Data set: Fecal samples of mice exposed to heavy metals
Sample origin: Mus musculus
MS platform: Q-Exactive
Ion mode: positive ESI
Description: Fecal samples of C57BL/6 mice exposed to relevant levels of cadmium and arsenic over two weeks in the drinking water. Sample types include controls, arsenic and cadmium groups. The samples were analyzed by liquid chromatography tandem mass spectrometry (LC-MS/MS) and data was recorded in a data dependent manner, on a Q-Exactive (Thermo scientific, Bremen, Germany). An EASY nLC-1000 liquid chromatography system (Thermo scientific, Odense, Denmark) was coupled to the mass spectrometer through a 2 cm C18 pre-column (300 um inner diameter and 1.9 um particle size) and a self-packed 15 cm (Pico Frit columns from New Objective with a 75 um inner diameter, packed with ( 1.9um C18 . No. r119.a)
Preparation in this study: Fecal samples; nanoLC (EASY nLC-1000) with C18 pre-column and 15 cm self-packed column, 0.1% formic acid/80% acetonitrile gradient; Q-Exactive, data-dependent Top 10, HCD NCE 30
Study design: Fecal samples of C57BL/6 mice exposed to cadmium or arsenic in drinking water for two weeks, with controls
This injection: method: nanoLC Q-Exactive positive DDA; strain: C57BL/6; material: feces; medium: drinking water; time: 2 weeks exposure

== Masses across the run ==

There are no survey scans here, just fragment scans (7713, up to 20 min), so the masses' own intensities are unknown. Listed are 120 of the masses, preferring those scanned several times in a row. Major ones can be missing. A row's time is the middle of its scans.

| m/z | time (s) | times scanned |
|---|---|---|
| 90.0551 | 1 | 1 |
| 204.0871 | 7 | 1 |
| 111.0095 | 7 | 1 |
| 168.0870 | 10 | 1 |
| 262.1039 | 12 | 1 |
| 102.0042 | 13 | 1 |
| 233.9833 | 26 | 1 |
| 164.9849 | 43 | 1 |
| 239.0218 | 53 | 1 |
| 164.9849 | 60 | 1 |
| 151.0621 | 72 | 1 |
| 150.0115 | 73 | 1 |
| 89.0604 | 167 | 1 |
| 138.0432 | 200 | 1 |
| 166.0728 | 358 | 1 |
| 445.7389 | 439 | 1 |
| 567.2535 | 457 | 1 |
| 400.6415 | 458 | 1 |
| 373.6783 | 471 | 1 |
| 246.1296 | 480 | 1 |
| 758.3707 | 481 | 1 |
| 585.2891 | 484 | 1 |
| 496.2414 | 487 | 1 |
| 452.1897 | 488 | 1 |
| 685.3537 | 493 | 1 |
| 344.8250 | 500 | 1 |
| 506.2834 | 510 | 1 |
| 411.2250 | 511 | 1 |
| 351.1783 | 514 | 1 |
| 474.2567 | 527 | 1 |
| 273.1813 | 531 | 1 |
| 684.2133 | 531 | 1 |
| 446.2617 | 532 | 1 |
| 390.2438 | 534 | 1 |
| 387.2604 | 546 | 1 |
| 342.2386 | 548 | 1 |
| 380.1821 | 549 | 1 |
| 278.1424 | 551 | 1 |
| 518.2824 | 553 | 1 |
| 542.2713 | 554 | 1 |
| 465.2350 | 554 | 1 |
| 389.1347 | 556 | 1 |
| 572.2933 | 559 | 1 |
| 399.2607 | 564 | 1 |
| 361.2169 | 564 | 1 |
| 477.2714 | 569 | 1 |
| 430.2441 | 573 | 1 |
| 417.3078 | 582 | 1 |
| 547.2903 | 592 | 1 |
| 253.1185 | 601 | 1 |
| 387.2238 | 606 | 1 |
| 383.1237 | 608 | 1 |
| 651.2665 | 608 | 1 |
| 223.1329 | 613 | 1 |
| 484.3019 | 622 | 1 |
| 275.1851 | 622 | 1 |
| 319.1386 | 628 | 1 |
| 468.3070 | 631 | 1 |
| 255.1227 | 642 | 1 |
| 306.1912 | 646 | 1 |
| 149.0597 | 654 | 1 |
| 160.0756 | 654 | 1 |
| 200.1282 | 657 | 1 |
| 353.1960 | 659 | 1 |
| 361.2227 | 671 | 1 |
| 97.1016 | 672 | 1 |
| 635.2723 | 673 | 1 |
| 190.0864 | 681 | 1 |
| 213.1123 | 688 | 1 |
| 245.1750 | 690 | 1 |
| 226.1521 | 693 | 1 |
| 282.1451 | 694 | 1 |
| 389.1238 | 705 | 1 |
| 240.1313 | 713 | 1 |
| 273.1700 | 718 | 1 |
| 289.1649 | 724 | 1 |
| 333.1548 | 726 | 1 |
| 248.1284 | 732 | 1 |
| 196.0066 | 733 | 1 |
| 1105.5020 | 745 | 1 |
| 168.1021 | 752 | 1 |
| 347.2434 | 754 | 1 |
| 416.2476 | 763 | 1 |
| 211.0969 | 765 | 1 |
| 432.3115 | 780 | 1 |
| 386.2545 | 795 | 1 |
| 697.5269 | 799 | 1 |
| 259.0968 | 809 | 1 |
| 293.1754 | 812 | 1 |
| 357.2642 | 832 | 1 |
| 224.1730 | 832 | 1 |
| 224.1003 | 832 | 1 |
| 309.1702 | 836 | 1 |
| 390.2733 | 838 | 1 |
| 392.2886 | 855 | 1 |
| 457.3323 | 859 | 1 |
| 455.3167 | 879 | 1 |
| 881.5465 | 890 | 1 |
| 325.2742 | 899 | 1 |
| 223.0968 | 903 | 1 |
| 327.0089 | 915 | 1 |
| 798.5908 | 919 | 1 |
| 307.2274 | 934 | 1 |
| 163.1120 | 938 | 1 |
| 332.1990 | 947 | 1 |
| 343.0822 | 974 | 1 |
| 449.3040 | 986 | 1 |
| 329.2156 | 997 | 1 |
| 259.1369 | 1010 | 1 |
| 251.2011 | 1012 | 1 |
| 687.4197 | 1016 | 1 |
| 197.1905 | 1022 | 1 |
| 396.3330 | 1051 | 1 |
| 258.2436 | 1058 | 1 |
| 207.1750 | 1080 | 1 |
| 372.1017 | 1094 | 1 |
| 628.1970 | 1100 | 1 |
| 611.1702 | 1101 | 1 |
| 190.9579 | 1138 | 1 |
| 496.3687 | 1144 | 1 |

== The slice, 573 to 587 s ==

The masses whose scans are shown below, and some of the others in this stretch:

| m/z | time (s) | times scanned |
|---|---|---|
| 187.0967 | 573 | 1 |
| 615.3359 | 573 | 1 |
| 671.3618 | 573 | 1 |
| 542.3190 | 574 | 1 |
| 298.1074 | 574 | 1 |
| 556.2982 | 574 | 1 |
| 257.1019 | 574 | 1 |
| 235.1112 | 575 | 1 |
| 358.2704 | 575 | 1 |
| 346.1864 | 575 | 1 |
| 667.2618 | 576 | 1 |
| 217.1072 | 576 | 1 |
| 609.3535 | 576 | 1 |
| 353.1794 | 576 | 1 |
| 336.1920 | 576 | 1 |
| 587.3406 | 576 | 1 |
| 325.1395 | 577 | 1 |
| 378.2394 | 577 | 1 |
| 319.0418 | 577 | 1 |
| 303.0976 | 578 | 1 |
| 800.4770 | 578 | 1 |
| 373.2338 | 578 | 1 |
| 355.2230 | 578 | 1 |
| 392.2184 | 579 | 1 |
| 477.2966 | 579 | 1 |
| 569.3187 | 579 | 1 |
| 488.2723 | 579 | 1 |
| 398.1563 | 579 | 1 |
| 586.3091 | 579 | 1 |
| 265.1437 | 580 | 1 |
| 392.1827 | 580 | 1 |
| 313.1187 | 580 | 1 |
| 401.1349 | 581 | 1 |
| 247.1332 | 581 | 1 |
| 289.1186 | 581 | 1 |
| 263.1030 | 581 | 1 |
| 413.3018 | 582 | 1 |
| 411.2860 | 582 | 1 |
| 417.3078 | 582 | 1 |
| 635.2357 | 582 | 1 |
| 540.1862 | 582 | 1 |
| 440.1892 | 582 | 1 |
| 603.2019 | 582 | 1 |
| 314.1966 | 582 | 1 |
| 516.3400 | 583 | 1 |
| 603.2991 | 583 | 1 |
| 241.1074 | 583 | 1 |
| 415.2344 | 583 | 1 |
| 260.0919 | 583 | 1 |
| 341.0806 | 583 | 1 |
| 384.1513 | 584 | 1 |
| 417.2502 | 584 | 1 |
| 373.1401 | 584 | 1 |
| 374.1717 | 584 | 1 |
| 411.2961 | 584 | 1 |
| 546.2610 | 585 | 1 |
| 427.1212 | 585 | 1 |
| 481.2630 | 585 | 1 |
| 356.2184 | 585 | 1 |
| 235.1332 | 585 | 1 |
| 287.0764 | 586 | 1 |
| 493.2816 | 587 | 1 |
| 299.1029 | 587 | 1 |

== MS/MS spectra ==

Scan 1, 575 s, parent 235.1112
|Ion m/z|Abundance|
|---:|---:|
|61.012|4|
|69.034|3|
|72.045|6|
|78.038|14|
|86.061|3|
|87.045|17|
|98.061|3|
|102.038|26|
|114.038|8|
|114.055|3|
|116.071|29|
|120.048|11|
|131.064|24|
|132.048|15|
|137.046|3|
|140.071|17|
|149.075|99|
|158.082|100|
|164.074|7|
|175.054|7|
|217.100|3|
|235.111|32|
C9H19N2O3S+; most likely C9H18N2O3S as [M+H]+. No structure assigned.
Fragment ions: m/z 72.045 C3H6NO+; m/z 78.038 C2H8NS+; m/z 87.045 C4H7O2+; m/z 102.038 C4H8NS+; m/z 114.038 C5H8NS+; m/z 116.071 C5H10NO2+; m/z 120.048 C4H10NOS+; m/z 131.064 C5H11N2S+; m/z 132.048 C5H10NOS+; m/z 140.071 C7H10NO2+; m/z 149.075 C5H13N2OS+ (C4H6O2 lost); m/z 158.082 C7H12NO3+ (C2H7NS lost); m/z 164.074 C6H14NO2S+ (C3H5NO lost); m/z 175.054 C6H11N2O2S+ (C3H8O lost); m/z 235.111 C9H19N2O3S+ precursor
Ranked candidates for C9H18N2O3S [M+H]+: 0.13 CC(O)CC(=O)NCCC(=O)NCCS (in silico); 0.87 something else

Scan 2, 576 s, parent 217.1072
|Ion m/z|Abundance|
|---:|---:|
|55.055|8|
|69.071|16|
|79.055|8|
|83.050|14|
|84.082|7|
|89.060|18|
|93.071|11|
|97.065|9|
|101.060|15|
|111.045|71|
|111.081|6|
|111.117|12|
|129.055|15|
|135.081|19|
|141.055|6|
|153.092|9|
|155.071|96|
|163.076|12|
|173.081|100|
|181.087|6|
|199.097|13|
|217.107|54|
C10H17O5+; most likely C10H16O5 as [M+H]+. No structure assigned.
Fragment ions: m/z 55.055 C4H7+; m/z 69.071 C5H9+; m/z 79.055 C6H7+; m/z 83.050 C5H7O+; m/z 89.060 C4H9O2+; m/z 93.071 C7H9+; m/z 97.065 C6H9O+; m/z 101.060 C5H9O2+; m/z 111.045 C6H7O2+; m/z 111.081 C7H11O+; m/z 111.117 C8H15+; m/z 129.055 C6H9O3+ (C4H8O2 lost); m/z 135.081 C9H11O+; m/z 141.055 C7H9O3+ (C3H8O2 lost); m/z 153.092 C9H13O2+ (CH2O2 + H2O lost); m/z 155.071 C8H11O3+ (C2H6O2 lost); m/z 163.076 C10H11O2+ (3 H2O lost); m/z 173.081 C8H13O4+ (C2H4O lost); m/z 181.087 C10H13O3+ (2 H2O lost); m/z 199.097 C10H15O4+ (H2O lost); m/z 217.107 C10H17O5+ precursor

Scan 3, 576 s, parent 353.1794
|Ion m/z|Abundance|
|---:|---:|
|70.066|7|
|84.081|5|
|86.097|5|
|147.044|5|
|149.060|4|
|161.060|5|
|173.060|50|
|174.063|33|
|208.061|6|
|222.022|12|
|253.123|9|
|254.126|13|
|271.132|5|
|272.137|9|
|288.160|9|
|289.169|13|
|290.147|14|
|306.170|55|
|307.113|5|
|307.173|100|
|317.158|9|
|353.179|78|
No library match. No formula scored well. By mass alone: 84.081 C5H10N+, 70.066 C4H8N+.

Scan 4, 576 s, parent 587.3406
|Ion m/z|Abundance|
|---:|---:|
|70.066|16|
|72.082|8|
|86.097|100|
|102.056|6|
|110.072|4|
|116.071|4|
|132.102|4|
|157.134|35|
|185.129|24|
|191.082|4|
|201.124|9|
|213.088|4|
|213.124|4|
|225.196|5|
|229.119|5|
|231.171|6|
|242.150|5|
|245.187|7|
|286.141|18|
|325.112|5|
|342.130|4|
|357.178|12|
C26H47N6O9+; most likely C26H46N6O9 as [M+H]+. No structure assigned.
Fragment ions: m/z 70.066 C4H8N+; m/z 72.082 C4H10N+; m/z 86.097 C5H12N+; m/z 102.056 C4H8NO2+; m/z 116.071 C5H10NO2+; m/z 157.134 C8H17N2O+; m/z 185.129 C9H17N2O2+; m/z 191.082 C10H11N2O2+; m/z 201.124 C9H17N2O3+; m/z 213.088 C9H13N2O4+; m/z 225.196 C13H25N2O+; m/z 229.119 C10H17N2O4+; m/z 231.171 C11H23N2O3+; m/z 242.150 C11H20N3O3+; m/z 245.187 C12H25N2O3+; m/z 286.141 C12H20N3O5+; m/z 325.112 C8H17N6O8+; m/z 357.178 C15H25N4O6+

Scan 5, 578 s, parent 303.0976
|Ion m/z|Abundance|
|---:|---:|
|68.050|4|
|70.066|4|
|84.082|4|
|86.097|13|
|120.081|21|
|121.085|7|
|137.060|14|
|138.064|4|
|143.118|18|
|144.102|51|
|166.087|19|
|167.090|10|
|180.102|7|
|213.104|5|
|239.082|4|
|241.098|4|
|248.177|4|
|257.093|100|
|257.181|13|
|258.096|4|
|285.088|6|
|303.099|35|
C15H15N2O5+; most likely C15H14N2O5 as [M+H]+. No structure assigned.
Fragment ions: m/z 68.050 C4H6N+; m/z 84.082 C5H10N+; m/z 120.081 C8H10N+; m/z 137.060 C8H9O2+; m/z 166.087 C9H12NO2+; m/z 213.104 C13H13N2O+ (C2H2O4 lost); m/z 239.082 C14H11N2O2+ (CH2O2 + H2O lost); m/z 257.093 C14H13N2O3+ (CH2O2 lost); m/z 285.088 C15H13N2O4+ (H2O lost); m/z 303.099 C15H15N2O5+ precursor

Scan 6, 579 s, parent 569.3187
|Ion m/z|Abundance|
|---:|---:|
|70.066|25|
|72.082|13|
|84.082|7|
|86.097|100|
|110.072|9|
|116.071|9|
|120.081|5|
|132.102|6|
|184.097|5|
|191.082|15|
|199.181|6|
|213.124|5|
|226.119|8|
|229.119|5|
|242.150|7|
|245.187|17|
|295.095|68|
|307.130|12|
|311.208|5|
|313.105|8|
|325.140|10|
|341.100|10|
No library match. Tentative formulas, best first: C27H45N4O9+ 0.09. By mass alone: 120.081 C8H10N+, 116.071 C5H10NO2+, 110.072 C5H8N3+, 86.097 C5H12N+, 84.082 C5H10N+, 72.082 C4H10N+, 70.066 C4H8N+.

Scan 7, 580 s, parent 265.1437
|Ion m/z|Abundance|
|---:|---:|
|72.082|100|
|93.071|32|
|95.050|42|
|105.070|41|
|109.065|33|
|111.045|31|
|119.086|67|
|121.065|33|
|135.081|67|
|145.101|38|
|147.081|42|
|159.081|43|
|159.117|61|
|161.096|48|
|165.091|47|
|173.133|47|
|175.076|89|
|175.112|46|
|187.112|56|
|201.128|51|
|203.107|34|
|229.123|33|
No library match. No formula scored well. Mass differences fit 2 H2O to 229.123, CH2O2 + H2O to 201.128, C6H10O4 to 119.086. By mass alone: 173.133 C13H17+, 159.117 C12H15+, 145.101 C11H13+, 119.086 C9H11+, 111.045 C6H7O2+, 109.065 C7H9O+, 105.070 C8H9+, 95.050 C6H7O+, 93.071 C7H9+, 72.082 C4H10N+.

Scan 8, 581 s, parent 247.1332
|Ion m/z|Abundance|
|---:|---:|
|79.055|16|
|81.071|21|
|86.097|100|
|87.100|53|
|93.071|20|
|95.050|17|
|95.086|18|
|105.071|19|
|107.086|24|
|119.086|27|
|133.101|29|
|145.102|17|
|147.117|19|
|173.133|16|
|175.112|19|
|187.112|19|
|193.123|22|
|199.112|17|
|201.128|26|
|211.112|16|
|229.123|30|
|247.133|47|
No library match. No formula scored well. Mass differences fit H2O to 229.123, CH2O2 to 201.128, C2H4O2 to 187.112, C2H2O3 to 173.133. By mass alone: 173.133 C13H17+, 147.117 C11H15+, 145.102 C11H13+, 133.101 C10H13+, 119.086 C9H11+, 107.086 C8H11+, 105.071 C8H9+, 95.086 C7H11+, 95.050 C6H7O+, 93.071 C7H9+, 86.097 C5H12N+, 81.071 C6H9+, 79.055 C6H7+.

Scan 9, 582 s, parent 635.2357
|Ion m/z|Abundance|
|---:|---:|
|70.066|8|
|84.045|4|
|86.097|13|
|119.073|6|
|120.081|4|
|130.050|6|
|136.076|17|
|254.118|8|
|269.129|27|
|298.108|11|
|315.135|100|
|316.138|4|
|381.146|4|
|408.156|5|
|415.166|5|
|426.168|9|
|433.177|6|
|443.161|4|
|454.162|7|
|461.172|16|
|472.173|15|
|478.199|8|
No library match. Tentative formulas, best first: C32H35N4O10+ 0.18. By mass alone: 130.050 C5H8NO3+, 86.097 C5H12N+, 70.066 C4H8N+.

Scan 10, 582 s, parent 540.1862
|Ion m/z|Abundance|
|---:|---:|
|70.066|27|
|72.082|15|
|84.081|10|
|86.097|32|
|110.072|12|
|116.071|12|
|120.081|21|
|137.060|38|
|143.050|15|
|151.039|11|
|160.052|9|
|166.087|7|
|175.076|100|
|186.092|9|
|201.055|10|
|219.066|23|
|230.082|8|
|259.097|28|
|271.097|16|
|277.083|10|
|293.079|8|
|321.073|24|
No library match. No formula scored well. By mass alone: 120.081 C8H10N+, 116.071 C5H10NO2+, 110.072 C5H8N3+, 86.097 C5H12N+, 84.081 C5H10N+, 72.082 C4H10N+, 70.066 C4H8N+.

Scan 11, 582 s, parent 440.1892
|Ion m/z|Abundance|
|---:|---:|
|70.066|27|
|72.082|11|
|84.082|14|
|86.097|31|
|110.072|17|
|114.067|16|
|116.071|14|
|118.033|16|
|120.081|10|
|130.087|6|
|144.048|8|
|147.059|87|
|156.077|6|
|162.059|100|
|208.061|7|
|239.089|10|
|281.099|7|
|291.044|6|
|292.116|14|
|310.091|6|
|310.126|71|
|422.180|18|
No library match. No formula scored well. Mass differences fit H2O to 422.180. By mass alone: 156.077 C6H10N3O2+, 120.081 C8H10N+, 116.071 C5H10NO2+, 114.067 C4H8N3O+, 110.072 C5H8N3+, 86.097 C5H12N+, 84.082 C5H10N+, 72.082 C4H10N+, 70.066 C4H8N+.

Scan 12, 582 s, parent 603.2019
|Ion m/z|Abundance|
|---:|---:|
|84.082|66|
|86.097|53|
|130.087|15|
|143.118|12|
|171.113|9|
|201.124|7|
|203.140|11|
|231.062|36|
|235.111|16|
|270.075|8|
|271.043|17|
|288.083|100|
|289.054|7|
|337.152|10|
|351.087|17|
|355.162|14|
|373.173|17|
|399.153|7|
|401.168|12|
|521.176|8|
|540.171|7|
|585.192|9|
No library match. No formula scored well. By mass alone: 86.097 C5H12N+, 84.082 C5H10N+.

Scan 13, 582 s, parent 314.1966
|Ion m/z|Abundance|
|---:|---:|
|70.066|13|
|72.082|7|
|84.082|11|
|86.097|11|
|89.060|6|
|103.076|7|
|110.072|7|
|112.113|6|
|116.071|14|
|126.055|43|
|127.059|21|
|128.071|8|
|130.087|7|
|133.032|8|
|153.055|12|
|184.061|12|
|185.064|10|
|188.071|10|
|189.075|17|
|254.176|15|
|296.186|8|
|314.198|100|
Tentative composition C16H28NO5+. This scan alone may not settle the call.
Fragment ions: m/z 70.066 C4H8N+; m/z 72.082 C4H10N+; m/z 84.082 C5H10N+; m/z 86.097 C5H12N+; m/z 89.060 C4H9O2+; m/z 103.076 C5H11O2+; m/z 112.113 C7H14N+; m/z 116.071 C5H10NO2+; m/z 126.055 C6H8NO2+; m/z 128.071 C6H10NO2+; m/z 130.087 C6H12NO2+; m/z 153.055 C8H9O3+; m/z 184.061 C8H10NO4+; m/z 254.176 C14H24NO3+ (C2H4O2 lost); m/z 296.186 C16H26NO4+ (H2O lost); m/z 314.198 C16H28NO5+ precursor

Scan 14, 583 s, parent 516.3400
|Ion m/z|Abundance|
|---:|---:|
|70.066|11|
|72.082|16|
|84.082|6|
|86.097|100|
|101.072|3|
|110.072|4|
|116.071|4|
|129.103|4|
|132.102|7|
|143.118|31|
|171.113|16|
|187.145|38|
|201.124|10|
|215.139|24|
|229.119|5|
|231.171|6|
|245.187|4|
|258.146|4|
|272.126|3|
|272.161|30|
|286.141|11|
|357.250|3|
C24H46N5O7+; most likely C24H45N5O7 as [M+H]+. No structure assigned.
Fragment ions: m/z 70.066 C4H8N+; m/z 72.082 C4H10N+; m/z 84.082 C5H10N+; m/z 86.097 C5H12N+; m/z 110.072 C5H8N3+; m/z 116.071 C5H10NO2+; m/z 132.102 C6H14NO2+; m/z 143.118 C7H15N2O+; m/z 171.113 C8H15N2O2+; m/z 187.145 C9H19N2O2+; m/z 201.124 C9H17N2O3+; m/z 215.139 C10H19N2O3+; m/z 229.119 C10H17N2O4+; m/z 231.171 C11H23N2O3+; m/z 245.187 C12H25N2O3+; m/z 258.146 C11H20N3O4+; m/z 272.161 C12H22N3O4+; m/z 286.141 C12H20N3O5+

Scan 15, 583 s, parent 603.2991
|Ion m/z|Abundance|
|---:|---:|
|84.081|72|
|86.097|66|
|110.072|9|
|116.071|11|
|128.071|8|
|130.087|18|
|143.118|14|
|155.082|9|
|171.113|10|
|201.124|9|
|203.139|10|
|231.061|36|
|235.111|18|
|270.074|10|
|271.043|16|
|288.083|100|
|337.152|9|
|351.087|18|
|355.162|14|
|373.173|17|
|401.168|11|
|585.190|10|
C25H43N6O11+; most likely C25H42N6O11 as [M+H]+. No structure assigned. This scan alone may not settle the call.
Fragment ions: m/z 84.081 C5H10N+; m/z 86.097 C5H12N+; m/z 110.072 C5H8N3+; m/z 116.071 C5H10NO2+; m/z 128.071 C6H10NO2+; m/z 130.087 C6H12NO2+; m/z 143.118 C7H15N2O+; m/z 155.082 C7H11N2O2+; m/z 171.113 C8H15N2O2+; m/z 201.124 C9H17N2O3+; m/z 203.139 C9H19N2O3+; m/z 231.061 C8H11N2O6+; m/z 235.111 C15H13N3+•; m/z 270.074 C10H12N3O6+; m/z 401.168 C16H25N4O8+

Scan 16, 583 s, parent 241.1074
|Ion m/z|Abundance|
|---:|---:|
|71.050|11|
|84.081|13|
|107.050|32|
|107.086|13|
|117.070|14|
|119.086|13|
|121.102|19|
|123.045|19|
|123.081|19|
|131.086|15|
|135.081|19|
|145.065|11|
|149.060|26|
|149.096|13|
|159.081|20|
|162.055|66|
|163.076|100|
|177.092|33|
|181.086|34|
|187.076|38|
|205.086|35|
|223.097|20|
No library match. No formula scored well. Mass differences fit 2 H2O to 205.086, 3 H2O to 187.076, C2H4O2 to 181.086, CH2O2 + H2O to 177.092. By mass alone: 131.086 C10H11+, 123.081 C8H11O+, 123.045 C7H7O2+, 121.102 C9H13+, 119.086 C9H11+, 117.070 C9H9+, 107.086 C8H11+, 107.050 C7H7O+, 84.081 C5H10N+, 71.050 C4H7O+.

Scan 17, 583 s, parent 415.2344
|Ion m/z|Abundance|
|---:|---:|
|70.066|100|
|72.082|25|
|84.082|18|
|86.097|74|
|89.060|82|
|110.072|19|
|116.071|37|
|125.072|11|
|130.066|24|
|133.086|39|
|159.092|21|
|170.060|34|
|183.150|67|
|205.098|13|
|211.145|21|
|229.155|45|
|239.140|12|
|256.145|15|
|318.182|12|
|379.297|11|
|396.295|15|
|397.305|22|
C22H31N4O4+; most likely C22H30N4O4 as [M+H]+. No structure assigned.
Fragment ions: m/z 70.066 C4H8N+; m/z 72.082 C4H10N+; m/z 84.082 C5H10N+; m/z 86.097 C5H12N+; m/z 110.072 C5H8N3+; m/z 116.071 C5H10NO2+; m/z 125.072 C6H9N2O+; m/z 130.066 C9H8N+; m/z 159.092 C10H11N2+; m/z 170.060 C11H8NO+; m/z 183.150 C10H19N2O+; m/z 205.098 C11H13N2O2+; m/z 211.145 C11H19N2O2+; m/z 229.155 C11H21N2O3+; m/z 239.140 C12H19N2O3+; m/z 256.145 C15H18N3O+; m/z 318.182 C17H24N3O3+ (C5H7NO lost)

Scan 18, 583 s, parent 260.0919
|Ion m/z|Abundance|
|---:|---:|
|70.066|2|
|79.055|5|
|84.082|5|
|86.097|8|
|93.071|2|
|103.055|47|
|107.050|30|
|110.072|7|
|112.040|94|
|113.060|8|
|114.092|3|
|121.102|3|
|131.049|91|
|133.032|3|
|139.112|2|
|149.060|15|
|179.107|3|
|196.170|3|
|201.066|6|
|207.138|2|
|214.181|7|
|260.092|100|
The ion is C14H14NO4+. This scan alone may not settle the call.
Fragment ions: m/z 79.055 C6H7+; m/z 103.055 C8H7+; m/z 107.050 C7H7O+; m/z 112.040 C5H6NO2+; m/z 113.060 C6H9O2+; m/z 131.049 C9H7O+; m/z 149.060 C9H9O2+; m/z 260.092 C14H14NO4+ precursor

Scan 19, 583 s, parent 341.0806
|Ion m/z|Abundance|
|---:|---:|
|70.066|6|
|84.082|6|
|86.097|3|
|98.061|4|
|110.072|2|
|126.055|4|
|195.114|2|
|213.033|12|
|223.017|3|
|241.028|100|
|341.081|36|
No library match. Tentative formulas, best first: C14H17N2O6S+ 0.70; C16H14N4O3P+ 0.12. Top candidate: [M+H]+ of C14H16N2O6S. Assuming C14H17N2O6S+: peaks explained: 241.028 C9H9N2O4S+, 213.033 C8H9N2O3S+, 126.055 C6H8NO2+, 84.082 C5H10N+, 70.066 C4H8N+.

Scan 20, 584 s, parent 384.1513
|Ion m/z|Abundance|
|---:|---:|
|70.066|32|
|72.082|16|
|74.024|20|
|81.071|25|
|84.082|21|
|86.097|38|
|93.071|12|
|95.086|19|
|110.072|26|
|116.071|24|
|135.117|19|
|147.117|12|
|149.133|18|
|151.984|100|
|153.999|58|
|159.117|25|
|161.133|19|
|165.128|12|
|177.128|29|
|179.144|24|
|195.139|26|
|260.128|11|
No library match. No formula scored well. By mass alone: 161.133 C12H17+, 159.117 C12H15+, 149.133 C11H17+, 147.117 C11H15+, 135.117 C10H15+, 116.071 C5H10NO2+, 110.072 C5H8N3+, 95.086 C7H11+, 93.071 C7H9+, 86.097 C5H12N+, 84.082 C5H10N+, 81.071 C6H9+, 74.024 C2H4NO2+, 72.082 C4H10N+, 70.066 C4H8N+.

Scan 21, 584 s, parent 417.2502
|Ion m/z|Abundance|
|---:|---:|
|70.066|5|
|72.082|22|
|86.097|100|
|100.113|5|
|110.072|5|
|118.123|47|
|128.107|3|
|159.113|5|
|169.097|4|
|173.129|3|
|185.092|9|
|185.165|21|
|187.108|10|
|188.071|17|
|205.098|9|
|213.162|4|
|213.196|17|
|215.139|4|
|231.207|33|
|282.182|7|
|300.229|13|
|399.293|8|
Tentatively CCC(C)C(N)C(=O)NC(C(=O)NC(Cc1c[nH]c2ccccc12)C(=O)O)C(C)C or a related isomer (C22H32N4O4, [M+H]+).
Fragment ions: m/z 70.066 C4H8N+; m/z 72.082 C4H10N+; m/z 86.097 C5H12N+; m/z 100.113 C6H14N+; m/z 110.072 C5H8N3+; m/z 118.123 C6H16NO+; m/z 159.113 C7H15N2O2+; m/z 185.092 C8H13N2O3+; m/z 185.165 C10H21N2O+; m/z 187.108 C8H15N2O3+; m/z 188.071 C11H10NO2+; m/z 205.098 C11H13N2O2+; m/z 213.196 C12H25N2O+; m/z 231.207 C12H27N2O2+; m/z 282.182 C14H24N3O3+

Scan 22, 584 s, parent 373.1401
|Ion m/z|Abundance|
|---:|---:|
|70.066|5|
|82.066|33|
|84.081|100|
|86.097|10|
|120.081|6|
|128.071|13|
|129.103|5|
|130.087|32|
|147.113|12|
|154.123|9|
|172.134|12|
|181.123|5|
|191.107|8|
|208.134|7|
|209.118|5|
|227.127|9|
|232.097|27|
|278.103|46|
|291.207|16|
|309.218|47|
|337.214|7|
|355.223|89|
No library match. No formula scored well. By mass alone: 147.113 C6H15N2O2+, 120.081 C8H10N+, 86.097 C5H12N+, 84.081 C5H10N+, 82.066 C5H8N+, 70.066 C4H8N+.

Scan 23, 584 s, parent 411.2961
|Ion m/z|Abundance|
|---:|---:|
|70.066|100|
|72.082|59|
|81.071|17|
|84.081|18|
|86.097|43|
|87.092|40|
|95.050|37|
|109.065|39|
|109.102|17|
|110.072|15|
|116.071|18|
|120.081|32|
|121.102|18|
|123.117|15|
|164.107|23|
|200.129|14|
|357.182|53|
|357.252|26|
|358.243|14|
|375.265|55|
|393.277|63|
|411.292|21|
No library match. No formula scored well. By mass alone: 123.117 C9H15+, 121.102 C9H13+, 120.081 C8H10N+, 116.071 C5H10NO2+, 110.072 C5H8N3+, 109.102 C8H13+, 109.065 C7H9O+, 95.050 C6H7O+, 87.092 C4H11N2+, 86.097 C5H12N+, 84.081 C5H10N+, 81.071 C6H9+, 72.082 C4H10N+, 70.066 C4H8N+.

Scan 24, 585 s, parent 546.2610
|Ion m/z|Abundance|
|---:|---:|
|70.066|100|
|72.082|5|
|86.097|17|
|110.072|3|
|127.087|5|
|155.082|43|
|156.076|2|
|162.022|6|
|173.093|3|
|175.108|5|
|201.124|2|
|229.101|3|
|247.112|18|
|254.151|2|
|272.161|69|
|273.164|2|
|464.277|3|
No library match. Tentative formulas, best first: C31H36N3O6+ 0.12. By mass alone: 86.097 C5H12N+, 70.066 C4H8N+.

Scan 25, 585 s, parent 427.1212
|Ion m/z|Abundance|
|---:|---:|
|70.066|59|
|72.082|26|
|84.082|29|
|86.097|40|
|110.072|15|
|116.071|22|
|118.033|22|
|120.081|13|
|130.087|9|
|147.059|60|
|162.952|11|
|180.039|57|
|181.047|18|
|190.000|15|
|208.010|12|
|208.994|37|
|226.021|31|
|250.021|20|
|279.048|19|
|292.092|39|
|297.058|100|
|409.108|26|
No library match. Tentative formulas, best first: C15H27N2O8S2+ 0.11. By mass alone: 120.081 C8H10N+, 116.071 C5H10NO2+, 110.072 C5H8N3+, 86.097 C5H12N+, 84.082 C5H10N+, 72.082 C4H10N+, 70.066 C4H8N+.

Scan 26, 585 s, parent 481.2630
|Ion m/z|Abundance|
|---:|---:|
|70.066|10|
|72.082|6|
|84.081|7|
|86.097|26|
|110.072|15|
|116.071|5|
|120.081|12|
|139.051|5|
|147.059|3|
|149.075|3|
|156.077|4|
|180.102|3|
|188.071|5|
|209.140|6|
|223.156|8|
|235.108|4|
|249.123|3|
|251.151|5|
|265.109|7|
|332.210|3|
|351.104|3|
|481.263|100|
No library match. No formula scored well. By mass alone: 156.077 C6H10N3O2+, 139.051 C6H7N2O2+, 120.081 C8H10N+, 116.071 C5H10NO2+, 110.072 C5H8N3+, 86.097 C5H12N+, 84.081 C5H10N+, 72.082 C4H10N+, 70.066 C4H8N+.

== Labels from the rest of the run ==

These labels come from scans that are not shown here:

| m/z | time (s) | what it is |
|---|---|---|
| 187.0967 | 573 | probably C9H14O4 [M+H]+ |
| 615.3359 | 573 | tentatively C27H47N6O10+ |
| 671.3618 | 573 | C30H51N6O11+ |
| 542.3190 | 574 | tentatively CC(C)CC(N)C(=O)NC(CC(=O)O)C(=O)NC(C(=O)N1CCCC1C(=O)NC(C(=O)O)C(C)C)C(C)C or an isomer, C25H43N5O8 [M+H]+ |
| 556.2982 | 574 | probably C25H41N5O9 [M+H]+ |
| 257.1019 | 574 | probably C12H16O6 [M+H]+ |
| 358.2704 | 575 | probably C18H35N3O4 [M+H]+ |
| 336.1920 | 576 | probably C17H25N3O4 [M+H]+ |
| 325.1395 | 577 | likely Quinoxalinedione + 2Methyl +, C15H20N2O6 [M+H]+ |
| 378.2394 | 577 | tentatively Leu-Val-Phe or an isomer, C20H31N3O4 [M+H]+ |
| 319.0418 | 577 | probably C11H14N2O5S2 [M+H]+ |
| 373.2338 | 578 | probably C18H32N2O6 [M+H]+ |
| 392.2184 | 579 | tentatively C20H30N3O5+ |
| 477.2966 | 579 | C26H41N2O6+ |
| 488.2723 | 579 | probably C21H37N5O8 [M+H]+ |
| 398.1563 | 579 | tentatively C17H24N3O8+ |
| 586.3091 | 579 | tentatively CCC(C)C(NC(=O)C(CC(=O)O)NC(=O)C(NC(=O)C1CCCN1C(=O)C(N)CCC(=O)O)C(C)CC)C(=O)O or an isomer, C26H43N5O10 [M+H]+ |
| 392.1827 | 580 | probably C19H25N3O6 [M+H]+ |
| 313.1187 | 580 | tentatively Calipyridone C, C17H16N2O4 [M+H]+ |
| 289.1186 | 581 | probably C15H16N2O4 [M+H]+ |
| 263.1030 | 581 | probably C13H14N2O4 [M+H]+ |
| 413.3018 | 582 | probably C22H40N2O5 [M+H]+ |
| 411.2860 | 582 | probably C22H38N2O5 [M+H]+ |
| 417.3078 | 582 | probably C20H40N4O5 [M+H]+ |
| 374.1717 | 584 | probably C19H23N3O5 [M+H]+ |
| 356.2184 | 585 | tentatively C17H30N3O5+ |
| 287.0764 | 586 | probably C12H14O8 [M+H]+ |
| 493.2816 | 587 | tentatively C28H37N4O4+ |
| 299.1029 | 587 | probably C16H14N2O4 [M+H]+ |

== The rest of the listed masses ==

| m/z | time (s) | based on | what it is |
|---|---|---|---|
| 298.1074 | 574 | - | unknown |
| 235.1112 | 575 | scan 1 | probably C9H18N2O3S [M+H]+ |
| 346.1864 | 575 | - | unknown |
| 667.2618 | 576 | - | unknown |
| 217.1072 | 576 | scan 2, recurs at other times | probably C10H16O5 [M+H]+ (perhaps background, or a peak's tail) |
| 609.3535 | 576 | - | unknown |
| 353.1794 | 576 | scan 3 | unknown |
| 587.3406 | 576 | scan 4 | probably C26H46N6O9 [M+H]+ |
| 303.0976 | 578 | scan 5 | probably C15H14N2O5 [M+H]+ |
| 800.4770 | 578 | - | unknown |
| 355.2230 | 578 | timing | probably [M+H-H2O]+ of the molecule that gives 373.2338 (C18H32N2O6) |
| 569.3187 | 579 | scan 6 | unknown |
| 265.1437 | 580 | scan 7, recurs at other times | unknown (perhaps background, or a peak's tail) |
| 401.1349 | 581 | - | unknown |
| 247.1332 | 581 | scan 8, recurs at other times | unknown (perhaps background, or a peak's tail) |
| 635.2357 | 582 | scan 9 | unknown |
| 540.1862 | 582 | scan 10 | unknown |
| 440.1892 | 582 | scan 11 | unknown |
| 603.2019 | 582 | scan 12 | unknown |
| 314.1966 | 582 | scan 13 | tentatively C16H28NO5+ |
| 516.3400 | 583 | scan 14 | probably C24H45N5O7 [M+H]+ |
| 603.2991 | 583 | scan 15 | probably C25H42N6O11 [M+H]+ |
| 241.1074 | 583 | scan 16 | unknown |
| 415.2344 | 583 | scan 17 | probably C22H30N4O4 [M+H]+ |
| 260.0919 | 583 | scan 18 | probably C14H14NO4+ |
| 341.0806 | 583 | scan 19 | unknown |
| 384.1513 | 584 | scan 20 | unknown |
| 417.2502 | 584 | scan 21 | tentatively CCC(C)C(N)C(=O)NC(C(=O)NC(Cc1c[nH]c2ccccc12)C(=O)O)C(C)C or an isomer, C22H32N4O4 [M+H]+ |
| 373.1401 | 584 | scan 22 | unknown |
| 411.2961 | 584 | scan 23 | unknown |
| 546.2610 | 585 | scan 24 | unknown |
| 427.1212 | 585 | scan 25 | unknown |
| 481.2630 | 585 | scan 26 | unknown |
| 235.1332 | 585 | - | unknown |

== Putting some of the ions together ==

- At 578 s, 2 masses probably come from one molecule, C18H32N2O6: 373.2338 [M+H]+ and 355.2230 [M+H-H2O]+.